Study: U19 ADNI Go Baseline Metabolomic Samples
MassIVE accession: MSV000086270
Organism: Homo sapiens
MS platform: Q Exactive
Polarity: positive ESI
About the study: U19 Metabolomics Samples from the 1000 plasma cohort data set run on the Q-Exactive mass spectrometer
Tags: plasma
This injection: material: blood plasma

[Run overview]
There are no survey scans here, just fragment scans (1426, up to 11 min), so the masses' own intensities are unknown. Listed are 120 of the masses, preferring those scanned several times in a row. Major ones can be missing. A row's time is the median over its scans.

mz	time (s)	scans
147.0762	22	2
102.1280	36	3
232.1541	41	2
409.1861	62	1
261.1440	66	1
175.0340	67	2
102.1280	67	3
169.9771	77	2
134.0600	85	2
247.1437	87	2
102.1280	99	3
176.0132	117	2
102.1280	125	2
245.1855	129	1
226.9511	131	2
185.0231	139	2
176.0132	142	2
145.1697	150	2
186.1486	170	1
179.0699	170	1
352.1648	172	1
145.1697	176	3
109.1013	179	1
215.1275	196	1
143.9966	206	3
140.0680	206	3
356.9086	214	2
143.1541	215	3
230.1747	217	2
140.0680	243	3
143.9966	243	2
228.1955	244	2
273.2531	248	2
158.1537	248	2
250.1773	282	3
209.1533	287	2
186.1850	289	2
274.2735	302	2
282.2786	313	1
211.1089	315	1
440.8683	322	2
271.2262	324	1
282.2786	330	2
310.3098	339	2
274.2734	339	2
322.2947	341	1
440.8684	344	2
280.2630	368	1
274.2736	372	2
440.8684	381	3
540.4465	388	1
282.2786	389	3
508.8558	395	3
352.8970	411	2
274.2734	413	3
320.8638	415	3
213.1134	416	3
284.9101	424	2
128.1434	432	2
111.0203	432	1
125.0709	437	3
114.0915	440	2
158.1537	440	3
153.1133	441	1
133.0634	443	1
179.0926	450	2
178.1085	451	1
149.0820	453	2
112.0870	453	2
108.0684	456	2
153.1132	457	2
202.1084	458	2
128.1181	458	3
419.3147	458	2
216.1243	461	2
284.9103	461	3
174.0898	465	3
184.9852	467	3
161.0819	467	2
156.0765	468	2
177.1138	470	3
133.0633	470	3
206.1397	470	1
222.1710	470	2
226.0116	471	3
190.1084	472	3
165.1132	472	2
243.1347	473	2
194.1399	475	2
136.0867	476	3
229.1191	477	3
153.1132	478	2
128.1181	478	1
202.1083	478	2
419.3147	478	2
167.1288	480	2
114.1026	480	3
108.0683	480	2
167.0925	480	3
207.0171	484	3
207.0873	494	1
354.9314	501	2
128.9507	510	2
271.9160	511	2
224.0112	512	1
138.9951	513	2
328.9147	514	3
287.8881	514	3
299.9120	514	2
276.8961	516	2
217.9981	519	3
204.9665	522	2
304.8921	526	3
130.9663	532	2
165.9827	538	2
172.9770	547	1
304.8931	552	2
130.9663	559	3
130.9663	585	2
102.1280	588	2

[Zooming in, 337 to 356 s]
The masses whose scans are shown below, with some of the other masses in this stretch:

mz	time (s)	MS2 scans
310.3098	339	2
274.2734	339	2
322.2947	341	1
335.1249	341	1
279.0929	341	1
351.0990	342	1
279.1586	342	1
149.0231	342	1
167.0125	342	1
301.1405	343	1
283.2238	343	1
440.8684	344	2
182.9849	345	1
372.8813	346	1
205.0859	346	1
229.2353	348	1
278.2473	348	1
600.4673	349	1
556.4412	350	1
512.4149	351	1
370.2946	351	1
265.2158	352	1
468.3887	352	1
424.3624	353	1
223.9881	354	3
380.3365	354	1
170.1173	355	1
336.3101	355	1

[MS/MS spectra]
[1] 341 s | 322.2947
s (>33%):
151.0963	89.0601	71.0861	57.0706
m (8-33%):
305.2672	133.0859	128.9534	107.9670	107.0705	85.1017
[M+NH4]+ of C17H36O4; probably 2-[2-(2-undecoxyethoxy)ethoxy]ethanol, CCCCCCCCCCCOCCOCCOCCO or a near isomer. (p = 0.71). Class: Organooxygen compounds.
Peaks:
57.0706: C4H9+
71.0861: C5H11+
85.1017: C6H13+
107.0705: C4H11O3+
151.0963: C6H15O4+

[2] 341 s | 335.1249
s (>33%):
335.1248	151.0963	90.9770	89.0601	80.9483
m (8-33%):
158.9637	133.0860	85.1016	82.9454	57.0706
Ion formula C19H20NaO4+; adduct and structure open. Another ion of the same compound would help confirm this.

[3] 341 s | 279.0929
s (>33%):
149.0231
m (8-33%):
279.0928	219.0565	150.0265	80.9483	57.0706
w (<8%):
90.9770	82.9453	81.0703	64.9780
Ion formula C18H16OP+; adduct and structure open. Much of the strong signal is not assigned to this ion.

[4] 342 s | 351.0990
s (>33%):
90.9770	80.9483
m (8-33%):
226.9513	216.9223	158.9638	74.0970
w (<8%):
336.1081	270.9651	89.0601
Tentative composition C19H20KO4+. Another ion of the same compound would help confirm this. Much of the strong signal is not assigned to this ion.

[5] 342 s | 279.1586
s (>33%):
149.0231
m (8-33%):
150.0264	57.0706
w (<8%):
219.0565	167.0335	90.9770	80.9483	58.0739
Formula candidates: C16H23O4+, score 0.59. Top candidate: [M+H]+ of C16H22O4. If C16H23O4+: assigned ions: 149.0231 C8H5O3+, 57.0706 C4H9+. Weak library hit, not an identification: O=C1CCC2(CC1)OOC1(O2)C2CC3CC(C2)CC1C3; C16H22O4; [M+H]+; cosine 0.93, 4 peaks.

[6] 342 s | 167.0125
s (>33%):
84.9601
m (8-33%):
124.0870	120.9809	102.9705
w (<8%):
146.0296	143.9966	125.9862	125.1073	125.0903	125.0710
Likely calcium adduct ion: CaC5H7N2O2+. (p = 0.89)

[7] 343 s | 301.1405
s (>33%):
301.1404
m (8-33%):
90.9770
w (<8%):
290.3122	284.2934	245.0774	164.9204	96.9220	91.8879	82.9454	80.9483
Tentative composition C16H22NaO4+. A better scan would help confirm this.

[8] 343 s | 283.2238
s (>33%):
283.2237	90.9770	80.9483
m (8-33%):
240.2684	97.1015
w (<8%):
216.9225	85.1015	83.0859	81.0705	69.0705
Tentative composition C15H32NaO3+. Another ion of the same compound would help confirm this. Much of the strong signal is not assigned to this ion.

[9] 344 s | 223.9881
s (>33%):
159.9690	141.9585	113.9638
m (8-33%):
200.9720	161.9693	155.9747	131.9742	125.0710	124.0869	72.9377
Reads as inorganic or metal-containing ion. (p = 0.80)

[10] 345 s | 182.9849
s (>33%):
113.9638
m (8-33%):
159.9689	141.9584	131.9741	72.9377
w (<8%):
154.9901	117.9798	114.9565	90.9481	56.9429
Reads as inorganic or metal-containing ion. (p = 0.80)

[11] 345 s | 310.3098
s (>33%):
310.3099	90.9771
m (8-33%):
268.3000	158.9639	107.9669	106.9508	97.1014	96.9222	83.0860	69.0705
Likely formula C20H39NO ([M+H]+, ion C20H40NO+).

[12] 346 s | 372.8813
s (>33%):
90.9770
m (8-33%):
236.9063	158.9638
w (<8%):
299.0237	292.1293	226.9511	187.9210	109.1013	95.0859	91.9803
Reads as inorganic or metal-containing ion. (p = 0.80)

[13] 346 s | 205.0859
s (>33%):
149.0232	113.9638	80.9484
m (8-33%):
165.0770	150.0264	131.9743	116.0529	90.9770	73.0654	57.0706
Ion formula C12H13O3+; adduct and structure open. A better scan would help confirm this. Much of the strong signal is not assigned to this ion.

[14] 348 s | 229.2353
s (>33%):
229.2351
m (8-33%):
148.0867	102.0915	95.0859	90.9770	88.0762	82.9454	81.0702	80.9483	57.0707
Ion formula C14H30NO+; adduct and structure open. The selected precursor is its M+1 isotope peak.

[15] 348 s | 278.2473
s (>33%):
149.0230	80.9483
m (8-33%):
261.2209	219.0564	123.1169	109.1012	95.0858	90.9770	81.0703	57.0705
Tentative composition C18H32NO+. Much of the strong signal is not assigned to this ion.

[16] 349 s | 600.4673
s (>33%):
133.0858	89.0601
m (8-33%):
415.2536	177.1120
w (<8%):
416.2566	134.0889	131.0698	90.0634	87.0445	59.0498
[M+NH4]+ of C30H62O10; probably Polidocanol, CCCCCCCCCCCCOCCOCCOCCOCCOCCOCCOCCOCCOCCO or a near isomer. (p = 0.84). Class: Organooxygen compounds.
Peaks:
59.0498: C3H7O+
89.0601: C4H9O2+
133.0858: C6H13O3+
177.1120: C8H17O4+
415.2536: C18H39O10+

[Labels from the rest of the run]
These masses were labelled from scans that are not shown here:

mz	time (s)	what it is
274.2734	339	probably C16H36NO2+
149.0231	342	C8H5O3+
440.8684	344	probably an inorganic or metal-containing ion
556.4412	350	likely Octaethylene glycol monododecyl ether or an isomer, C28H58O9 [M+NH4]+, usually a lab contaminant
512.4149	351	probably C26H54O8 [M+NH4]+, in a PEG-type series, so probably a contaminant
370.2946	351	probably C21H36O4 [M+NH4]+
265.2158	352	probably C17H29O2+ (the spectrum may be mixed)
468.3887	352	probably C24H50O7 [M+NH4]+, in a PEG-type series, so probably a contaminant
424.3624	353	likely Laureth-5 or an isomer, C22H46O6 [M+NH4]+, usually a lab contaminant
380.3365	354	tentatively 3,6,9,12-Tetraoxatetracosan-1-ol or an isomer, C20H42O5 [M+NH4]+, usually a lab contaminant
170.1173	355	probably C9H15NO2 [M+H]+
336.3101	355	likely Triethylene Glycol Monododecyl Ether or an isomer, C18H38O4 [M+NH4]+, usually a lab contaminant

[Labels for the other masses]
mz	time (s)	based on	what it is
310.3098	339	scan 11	probably C20H39NO [M+H]+
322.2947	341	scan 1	likely 2-[2-(2-undecoxyethoxy)ethoxy]ethanol or an isomer, C17H36O4 [M+NH4]+, usually a lab contaminant
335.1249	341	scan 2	probably C19H20NaO4+
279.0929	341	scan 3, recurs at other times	probably C18H16OP+ (the spectrum may be mixed) (perhaps background, or a peak's tail)
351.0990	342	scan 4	tentatively C19H20KO4+ (the spectrum may be mixed)
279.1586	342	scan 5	unknown
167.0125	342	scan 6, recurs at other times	probably a calcium adduct ion (perhaps background, or a peak's tail)
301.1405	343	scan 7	tentatively C16H22NaO4+
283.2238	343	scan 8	tentatively C15H32NaO3+ (the spectrum may be mixed)
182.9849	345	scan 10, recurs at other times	probably an inorganic or metal-containing ion (perhaps background, or a peak's tail)
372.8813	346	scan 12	probably an inorganic or metal-containing ion
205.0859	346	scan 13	probably C12H13O3+ (the spectrum may be mixed)
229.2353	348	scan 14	perhaps an isotope peak of C14H30NO+
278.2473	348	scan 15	tentatively C18H32NO+ (the spectrum may be mixed)
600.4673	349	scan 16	likely Polidocanol or an isomer, C30H62O10 [M+NH4]+, usually a lab contaminant
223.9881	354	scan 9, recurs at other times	probably an inorganic or metal-containing ion (perhaps background, or a peak's tail)